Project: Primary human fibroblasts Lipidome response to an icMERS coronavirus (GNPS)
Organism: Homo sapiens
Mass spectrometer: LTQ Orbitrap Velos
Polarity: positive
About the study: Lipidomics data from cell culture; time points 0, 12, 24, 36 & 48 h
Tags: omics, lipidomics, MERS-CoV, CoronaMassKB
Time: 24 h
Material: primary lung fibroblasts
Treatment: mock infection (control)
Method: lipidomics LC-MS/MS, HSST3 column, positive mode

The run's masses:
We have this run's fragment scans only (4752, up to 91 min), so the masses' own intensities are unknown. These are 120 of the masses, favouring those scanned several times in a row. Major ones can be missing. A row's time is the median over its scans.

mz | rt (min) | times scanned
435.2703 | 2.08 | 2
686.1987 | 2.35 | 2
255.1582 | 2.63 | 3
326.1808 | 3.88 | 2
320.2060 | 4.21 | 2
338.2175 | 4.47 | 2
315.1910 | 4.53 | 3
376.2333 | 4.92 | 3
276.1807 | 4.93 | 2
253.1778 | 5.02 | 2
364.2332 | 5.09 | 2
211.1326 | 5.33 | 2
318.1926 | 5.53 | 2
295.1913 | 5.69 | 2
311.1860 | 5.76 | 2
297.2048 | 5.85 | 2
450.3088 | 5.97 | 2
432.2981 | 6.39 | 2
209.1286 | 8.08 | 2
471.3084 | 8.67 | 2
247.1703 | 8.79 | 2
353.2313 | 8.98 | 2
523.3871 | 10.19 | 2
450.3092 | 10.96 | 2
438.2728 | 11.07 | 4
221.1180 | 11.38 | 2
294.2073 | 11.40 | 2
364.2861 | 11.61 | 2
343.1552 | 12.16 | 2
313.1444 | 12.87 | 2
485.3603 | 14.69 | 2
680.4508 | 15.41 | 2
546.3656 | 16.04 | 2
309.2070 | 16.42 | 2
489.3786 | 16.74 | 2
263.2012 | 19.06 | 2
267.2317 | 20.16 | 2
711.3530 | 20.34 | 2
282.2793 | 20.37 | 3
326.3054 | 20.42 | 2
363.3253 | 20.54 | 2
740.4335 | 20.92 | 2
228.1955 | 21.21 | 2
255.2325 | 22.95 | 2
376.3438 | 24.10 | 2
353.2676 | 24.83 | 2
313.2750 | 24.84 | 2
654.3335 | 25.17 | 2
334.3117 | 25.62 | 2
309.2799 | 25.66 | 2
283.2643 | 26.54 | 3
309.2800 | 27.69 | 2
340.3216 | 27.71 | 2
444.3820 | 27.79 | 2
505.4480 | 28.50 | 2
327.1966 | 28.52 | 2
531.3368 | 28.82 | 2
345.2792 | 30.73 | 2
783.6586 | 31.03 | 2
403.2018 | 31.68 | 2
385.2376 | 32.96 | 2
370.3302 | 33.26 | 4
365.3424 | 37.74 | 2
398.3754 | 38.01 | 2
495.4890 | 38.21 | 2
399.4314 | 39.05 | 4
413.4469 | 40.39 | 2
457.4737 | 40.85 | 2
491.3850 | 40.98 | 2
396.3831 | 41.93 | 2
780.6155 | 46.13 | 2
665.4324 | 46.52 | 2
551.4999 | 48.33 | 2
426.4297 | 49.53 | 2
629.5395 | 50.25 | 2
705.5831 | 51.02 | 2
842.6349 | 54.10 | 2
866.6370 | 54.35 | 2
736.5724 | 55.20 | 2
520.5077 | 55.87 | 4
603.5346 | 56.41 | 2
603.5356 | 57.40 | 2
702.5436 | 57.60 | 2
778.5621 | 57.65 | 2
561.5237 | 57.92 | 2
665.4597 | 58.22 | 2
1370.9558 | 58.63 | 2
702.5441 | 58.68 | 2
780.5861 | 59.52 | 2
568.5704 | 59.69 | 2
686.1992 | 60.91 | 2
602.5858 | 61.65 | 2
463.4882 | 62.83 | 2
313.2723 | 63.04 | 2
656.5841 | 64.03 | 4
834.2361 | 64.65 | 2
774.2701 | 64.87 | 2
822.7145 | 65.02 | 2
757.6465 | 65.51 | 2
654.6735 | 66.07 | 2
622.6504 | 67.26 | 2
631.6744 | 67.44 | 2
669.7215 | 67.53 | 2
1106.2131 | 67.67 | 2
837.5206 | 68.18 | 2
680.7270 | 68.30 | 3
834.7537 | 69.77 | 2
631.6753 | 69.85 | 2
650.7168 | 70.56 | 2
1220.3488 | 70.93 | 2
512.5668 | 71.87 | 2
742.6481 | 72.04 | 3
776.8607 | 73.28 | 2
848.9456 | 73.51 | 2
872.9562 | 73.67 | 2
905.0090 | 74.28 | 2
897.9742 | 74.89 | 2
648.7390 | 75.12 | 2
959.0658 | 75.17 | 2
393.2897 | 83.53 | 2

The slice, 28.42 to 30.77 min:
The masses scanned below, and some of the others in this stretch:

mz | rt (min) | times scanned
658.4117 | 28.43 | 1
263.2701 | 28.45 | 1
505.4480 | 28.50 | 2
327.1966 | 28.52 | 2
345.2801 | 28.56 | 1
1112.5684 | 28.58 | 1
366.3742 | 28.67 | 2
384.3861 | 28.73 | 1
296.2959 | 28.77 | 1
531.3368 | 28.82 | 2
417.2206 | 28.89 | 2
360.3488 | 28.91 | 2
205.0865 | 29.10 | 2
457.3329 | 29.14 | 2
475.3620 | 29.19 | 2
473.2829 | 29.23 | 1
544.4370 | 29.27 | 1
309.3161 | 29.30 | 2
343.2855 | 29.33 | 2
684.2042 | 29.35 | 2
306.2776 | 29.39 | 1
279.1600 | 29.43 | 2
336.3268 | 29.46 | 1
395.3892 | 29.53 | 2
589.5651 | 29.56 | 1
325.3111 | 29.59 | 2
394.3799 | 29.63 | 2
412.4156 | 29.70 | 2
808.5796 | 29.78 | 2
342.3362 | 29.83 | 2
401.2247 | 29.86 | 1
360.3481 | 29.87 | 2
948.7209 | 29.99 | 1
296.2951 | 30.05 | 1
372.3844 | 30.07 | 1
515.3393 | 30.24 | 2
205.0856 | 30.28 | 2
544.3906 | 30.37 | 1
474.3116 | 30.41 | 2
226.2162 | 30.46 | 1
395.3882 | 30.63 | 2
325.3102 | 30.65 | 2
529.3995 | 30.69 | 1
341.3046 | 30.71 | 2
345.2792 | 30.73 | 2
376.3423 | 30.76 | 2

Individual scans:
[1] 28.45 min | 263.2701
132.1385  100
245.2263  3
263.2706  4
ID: Ion formula probably C14H35N2O2+. This scan alone may not settle the call.
Peak formulas, by exact mass: 263.2706 = C14H35N2O2+ (precursor) | 132.1385 = C7H18NO+

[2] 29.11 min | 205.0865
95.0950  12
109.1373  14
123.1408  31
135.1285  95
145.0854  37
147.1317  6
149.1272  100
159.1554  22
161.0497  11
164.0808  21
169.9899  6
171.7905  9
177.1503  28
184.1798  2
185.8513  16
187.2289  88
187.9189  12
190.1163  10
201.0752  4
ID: Ion formula C12H13O3+; adduct and structure open. This scan alone may not settle the call. Some main peaks are unassigned, so the spectrum may be mixed.

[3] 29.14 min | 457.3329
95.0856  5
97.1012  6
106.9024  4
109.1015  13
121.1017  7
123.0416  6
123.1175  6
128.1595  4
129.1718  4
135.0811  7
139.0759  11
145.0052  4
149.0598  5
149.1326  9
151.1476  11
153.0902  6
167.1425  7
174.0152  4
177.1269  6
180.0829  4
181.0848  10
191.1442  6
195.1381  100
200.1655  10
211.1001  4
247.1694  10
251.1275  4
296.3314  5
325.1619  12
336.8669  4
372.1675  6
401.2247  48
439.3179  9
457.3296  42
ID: Ion formula probably C29H45O4+. This scan alone may not settle the call.
Peak formulas, by exact mass: 457.3296 = C29H45O4+ (precursor) | 439.3179 = C29H43O3+ (loss of H2O) | 251.1275 = C14H19O4+ | 247.1694 = C16H23O2+ | 195.1381 = C12H19O2+ | 191.1442 = C13H19O+ | 181.0848 = C10H13O3+ | 177.1269 = C12H17O+ | 167.1425 = C11H19O+ | 153.0902 = C9H13O2+ | 151.1476 = C11H19+ | 149.1326 = C11H17+ | 149.0598 = C9H9O2+ | 139.0759 = C8H11O2+ | 135.0811 = C9H11O+ | 123.1175 = C9H15+ | 121.1017 = C9H13+ | 109.1015 = C8H13+ | 97.1012 = C7H13+ | 95.0856 = C7H11+

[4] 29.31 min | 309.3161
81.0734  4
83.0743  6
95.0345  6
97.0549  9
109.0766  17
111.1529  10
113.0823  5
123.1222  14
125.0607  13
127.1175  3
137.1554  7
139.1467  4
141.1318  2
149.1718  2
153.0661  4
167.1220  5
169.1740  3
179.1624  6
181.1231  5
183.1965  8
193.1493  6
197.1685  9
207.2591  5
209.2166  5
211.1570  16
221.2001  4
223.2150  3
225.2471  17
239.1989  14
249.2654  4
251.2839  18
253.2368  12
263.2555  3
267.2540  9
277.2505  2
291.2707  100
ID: Ion formula C21H41O+; adduct and structure open. This scan alone may not settle the call. Some main peaks are unassigned, so the spectrum may be mixed.

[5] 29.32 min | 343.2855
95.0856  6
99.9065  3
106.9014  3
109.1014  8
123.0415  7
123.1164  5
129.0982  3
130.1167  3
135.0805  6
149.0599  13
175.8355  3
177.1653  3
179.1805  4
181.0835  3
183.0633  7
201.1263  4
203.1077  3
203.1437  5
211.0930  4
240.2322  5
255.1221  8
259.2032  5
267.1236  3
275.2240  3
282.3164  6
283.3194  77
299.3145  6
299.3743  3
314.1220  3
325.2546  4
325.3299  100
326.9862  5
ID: Fragments with one fitting formula: 109.1014 C8H13+, 95.0856 C7H11+. Formula: undetermined. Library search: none.

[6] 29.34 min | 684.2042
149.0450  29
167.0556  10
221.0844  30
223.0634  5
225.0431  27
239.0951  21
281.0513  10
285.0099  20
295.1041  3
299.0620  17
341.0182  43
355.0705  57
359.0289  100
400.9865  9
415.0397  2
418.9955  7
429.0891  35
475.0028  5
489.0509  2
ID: Reads as siloxane background ion.

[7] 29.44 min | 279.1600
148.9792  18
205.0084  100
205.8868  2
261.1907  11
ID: Ion formula C16H23O4+; adduct and structure open. This scan alone may not settle the call. Some main peaks are unassigned, so the spectrum may be mixed.

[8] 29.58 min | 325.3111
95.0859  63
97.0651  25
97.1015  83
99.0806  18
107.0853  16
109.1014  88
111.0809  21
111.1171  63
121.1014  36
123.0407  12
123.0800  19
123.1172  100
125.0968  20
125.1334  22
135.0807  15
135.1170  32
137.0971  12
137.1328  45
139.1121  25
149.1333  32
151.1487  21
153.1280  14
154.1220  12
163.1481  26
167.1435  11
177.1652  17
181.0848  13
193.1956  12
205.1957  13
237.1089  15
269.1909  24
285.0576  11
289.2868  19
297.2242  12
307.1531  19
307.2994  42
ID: Likely formula C21H40O2 ([M+H]+, ion C21H41O2+).
Peak formulas, by exact mass: 307.2994 = C21H39O+ (loss of H2O) | 193.1956 = C14H25+ | 177.1652 = C13H21+ | 167.1435 = C11H19O+ | 163.1481 = C12H19+ | 153.1280 = C10H17O+ | 151.1487 = C11H19+ | 149.1333 = C11H17+ | 139.1121 = C9H15O+ | 137.1328 = C10H17+ | 137.0971 = C9H13O+ | 135.1170 = C10H15+ | 125.1334 = C9H17+ | 125.0968 = C8H13O+ | 123.1172 = C9H15+ | 123.0800 = C8H11O+ | 121.1014 = C9H13+ | 111.1171 = C8H15+ | 111.0809 = C7H11O+ | 109.1014 = C8H13+ | 107.0853 = C8H11+ | 99.0806 = C6H11O+ | 97.1015 = C7H13+ | 97.0651 = C6H9O+ | 95.0859 = C7H11+

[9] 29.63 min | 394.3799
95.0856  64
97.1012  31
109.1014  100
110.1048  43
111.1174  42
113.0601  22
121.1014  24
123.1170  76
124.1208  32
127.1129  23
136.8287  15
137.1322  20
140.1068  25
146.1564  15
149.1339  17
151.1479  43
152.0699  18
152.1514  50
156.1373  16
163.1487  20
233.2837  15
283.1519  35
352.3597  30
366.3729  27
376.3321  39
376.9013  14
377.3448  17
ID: Fragments with one fitting formula: 163.1487 C12H19+, 149.1339 C11H17+, 127.1129 C8H15O+, 123.1170 C9H15+, 121.1014 C9H13+, 111.1174 C8H15+, 109.1014 C8H13+, 97.1012 C7H13+, 95.0856 C7H11+. Tentative formulas, best first: C24H48N3O+, score 0.12. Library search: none.

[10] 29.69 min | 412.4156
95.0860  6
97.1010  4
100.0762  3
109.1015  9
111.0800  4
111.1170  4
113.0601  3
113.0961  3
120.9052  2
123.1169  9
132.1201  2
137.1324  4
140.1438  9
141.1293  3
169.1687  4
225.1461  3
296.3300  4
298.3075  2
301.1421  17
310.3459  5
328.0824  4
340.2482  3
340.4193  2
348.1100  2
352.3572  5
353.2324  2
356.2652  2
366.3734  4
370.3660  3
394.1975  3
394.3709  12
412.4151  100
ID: Ion formula C26H54NO2+; adduct and structure open. This scan alone may not settle the call.
Peak formulas, by exact mass: 412.4151 = C26H54NO2+ (precursor) | 370.3660 = C23H48NO2+ (loss of C3H6) | 366.3734 = C24H48NO+ (loss of C2H6O) | 352.3572 = C23H46NO+ (loss of C3H8O) | 310.3459 = C21H44N+ | 296.3300 = C20H42N+ | 137.1324 = C10H17+ | 123.1169 = C9H15+ | 113.0961 = C7H13O+ | 113.0601 = C6H9O2+ | 111.1170 = C8H15+ | 111.0800 = C7H11O+ | 109.1015 = C8H13+ | 97.1010 = C7H13+ | 95.0860 = C7H11+

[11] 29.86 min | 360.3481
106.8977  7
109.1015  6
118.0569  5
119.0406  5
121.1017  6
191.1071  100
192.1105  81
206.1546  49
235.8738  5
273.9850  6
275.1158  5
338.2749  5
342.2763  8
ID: Ion formula probably C21H46NO3+.

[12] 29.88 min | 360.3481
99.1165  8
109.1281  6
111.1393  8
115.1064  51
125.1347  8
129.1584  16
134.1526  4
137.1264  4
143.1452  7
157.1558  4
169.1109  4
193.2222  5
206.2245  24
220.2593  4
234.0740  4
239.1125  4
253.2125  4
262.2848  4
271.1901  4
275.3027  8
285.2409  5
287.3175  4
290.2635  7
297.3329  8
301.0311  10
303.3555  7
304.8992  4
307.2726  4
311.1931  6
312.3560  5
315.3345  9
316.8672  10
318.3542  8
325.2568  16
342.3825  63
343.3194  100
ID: Ion formula probably C21H46NO3+.

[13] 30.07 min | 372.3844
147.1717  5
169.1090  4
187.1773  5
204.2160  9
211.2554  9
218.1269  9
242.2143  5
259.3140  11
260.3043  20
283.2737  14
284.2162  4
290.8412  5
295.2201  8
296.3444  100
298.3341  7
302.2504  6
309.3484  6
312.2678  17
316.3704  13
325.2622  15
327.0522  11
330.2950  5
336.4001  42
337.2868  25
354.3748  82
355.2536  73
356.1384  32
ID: Ion formula probably C23H50NO2+.

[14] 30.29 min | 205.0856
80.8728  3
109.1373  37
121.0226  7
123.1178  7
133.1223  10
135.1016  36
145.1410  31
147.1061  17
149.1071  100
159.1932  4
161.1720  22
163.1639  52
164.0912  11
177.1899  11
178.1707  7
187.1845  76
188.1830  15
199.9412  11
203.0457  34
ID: Ion formula C12H13O3+; adduct and structure open. This scan alone may not settle the call. Some main peaks are unassigned, so the spectrum may be mixed.

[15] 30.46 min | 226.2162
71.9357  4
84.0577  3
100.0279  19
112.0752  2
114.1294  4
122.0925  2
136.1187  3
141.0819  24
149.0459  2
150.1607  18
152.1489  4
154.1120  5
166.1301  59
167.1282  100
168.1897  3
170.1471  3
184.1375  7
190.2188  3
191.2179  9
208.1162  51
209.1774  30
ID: Ion formula probably C14H28NO+. This scan alone may not settle the call. Some main peaks are unassigned, so the spectrum may be mixed.

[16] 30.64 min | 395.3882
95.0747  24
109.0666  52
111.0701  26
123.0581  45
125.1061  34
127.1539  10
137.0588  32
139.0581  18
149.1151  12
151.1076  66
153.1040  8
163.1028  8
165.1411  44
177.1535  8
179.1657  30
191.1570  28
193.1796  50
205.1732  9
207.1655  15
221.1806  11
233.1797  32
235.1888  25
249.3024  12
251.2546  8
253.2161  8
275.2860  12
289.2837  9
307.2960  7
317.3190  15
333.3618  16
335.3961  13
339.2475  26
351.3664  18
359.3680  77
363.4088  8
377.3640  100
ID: Ion formula C26H51O2+; adduct and structure open. This scan alone may not settle the call. Some main peaks are unassigned, so the spectrum may be mixed.

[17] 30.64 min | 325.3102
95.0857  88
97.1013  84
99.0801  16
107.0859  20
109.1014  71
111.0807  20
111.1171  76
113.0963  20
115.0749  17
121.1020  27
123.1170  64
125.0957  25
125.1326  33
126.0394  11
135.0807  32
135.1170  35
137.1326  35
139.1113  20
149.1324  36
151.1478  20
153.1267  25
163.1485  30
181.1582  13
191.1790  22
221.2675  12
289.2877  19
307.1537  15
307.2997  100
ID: Likely formula C21H40O2 ([M+H]+, ion C21H41O2+).
Peak formulas, by exact mass: 307.2997 = C21H39O+ (loss of H2O) | 289.2877 = C21H37+ (loss of 2 H2O) | 181.1582 = C12H21O+ | 163.1485 = C12H19+ | 153.1267 = C10H17O+ | 151.1478 = C11H19+ | 149.1324 = C11H17+ | 139.1113 = C9H15O+ | 137.1326 = C10H17+ | 135.1170 = C10H15+ | 125.1326 = C9H17+ | 125.0957 = C8H13O+ | 123.1170 = C9H15+ | 121.1020 = C9H13+ | 115.0749 = C6H11O2+ | 113.0963 = C7H13O+ | 111.1171 = C8H15+ | 111.0807 = C7H11O+ | 109.1014 = C8H13+ | 107.0859 = C8H11+ | 99.0801 = C6H11O+ | 97.1013 = C7H13+ | 95.0857 = C7H11+

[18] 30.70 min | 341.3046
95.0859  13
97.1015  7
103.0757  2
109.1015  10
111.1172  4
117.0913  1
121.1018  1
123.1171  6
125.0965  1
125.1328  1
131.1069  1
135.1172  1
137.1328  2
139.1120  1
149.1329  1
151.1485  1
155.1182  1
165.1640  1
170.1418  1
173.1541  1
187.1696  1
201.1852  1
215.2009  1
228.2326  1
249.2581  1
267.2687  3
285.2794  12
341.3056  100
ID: Likely formula C21H40O3 ([M+H]+, ion C21H41O3+).
Peak formulas, by exact mass: 341.3056 = C21H41O3+ (precursor) | 285.2794 = C18H37O2+ (loss of C3H4O) | 267.2687 = C18H35O+ (loss of C3H6O2) | 249.2581 = C18H33+ (loss of C3H8O3) | 215.2009 = C13H27O2+ | 201.1852 = C12H25O2+ | 187.1696 = C11H23O2+ | 165.1640 = C12H21+ | 151.1485 = C11H19+ | 149.1329 = C11H17+ | 139.1120 = C9H15O+ | 137.1328 = C10H17+ | 135.1172 = C10H15+ | 125.1328 = C9H17+ | 125.0965 = C8H13O+ | 123.1171 = C9H15+ | 121.1018 = C9H13+ | 117.0913 = C6H13O2+ | 111.1172 = C8H15+ | 109.1015 = C8H13+ | 103.0757 = C5H11O2+ | 97.1015 = C7H13+ | 95.0859 = C7H11+

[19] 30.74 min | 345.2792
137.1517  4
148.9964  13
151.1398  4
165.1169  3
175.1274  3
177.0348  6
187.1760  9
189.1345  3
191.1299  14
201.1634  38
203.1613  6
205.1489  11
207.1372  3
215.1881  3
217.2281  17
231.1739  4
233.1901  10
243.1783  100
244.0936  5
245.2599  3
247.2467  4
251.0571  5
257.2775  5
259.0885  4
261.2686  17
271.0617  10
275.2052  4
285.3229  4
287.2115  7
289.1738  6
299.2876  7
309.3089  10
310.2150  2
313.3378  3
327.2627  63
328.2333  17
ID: Ion formula probably C23H37O2+. Some main peaks are unassigned, so the spectrum may be mixed.

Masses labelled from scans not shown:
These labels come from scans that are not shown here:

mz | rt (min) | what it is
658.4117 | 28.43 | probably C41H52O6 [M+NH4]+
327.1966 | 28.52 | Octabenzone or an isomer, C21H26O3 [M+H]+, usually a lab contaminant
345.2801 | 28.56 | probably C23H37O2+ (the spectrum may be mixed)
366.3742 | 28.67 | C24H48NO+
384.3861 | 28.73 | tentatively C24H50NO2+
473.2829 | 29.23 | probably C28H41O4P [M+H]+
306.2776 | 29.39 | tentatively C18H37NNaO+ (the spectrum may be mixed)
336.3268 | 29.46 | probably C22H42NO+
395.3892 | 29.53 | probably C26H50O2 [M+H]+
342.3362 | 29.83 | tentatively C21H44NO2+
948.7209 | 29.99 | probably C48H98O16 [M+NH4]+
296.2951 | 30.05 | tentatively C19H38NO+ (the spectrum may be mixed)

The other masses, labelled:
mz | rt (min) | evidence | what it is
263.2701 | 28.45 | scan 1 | tentatively C14H35N2O2+
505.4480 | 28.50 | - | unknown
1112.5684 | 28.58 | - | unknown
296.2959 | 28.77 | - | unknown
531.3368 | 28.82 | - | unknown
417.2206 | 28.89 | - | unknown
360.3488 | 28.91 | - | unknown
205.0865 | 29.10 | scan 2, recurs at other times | probably C12H13O3+ (the spectrum may be mixed) (perhaps background, or a peak's tail)
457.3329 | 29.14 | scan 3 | tentatively C29H45O4+
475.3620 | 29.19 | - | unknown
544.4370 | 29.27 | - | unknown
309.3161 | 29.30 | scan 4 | probably C21H41O+ (the spectrum may be mixed)
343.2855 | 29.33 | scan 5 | unknown
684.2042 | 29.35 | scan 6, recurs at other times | probably a siloxane background ion (perhaps background, or a peak's tail)
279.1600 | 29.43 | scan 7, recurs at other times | probably C16H23O4+ (the spectrum may be mixed) (perhaps background, or a peak's tail)
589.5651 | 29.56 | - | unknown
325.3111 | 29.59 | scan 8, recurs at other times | probably C21H40O2 [M+H]+ (perhaps background, or a peak's tail)
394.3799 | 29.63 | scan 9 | unknown
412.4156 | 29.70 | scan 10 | probably C26H54NO2+
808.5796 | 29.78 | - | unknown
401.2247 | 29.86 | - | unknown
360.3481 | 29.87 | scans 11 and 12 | tentatively C21H46NO3+
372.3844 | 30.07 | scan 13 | tentatively C23H50NO2+
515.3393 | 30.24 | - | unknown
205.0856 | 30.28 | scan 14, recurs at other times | probably C12H13O3+ (the spectrum may be mixed) (perhaps background, or a peak's tail)
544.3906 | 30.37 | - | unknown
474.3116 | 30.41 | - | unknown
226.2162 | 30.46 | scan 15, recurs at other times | tentatively C14H28NO+ (the spectrum may be mixed) (perhaps background, or a peak's tail)
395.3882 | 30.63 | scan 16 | probably C26H51O2+ (the spectrum may be mixed)
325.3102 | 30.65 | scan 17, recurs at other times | probably C21H40O2 [M+H]+ (perhaps background, or a peak's tail)
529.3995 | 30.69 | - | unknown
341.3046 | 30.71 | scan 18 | probably C21H40O3 [M+H]+
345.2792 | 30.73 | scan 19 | tentatively C23H37O2+ (the spectrum may be mixed)
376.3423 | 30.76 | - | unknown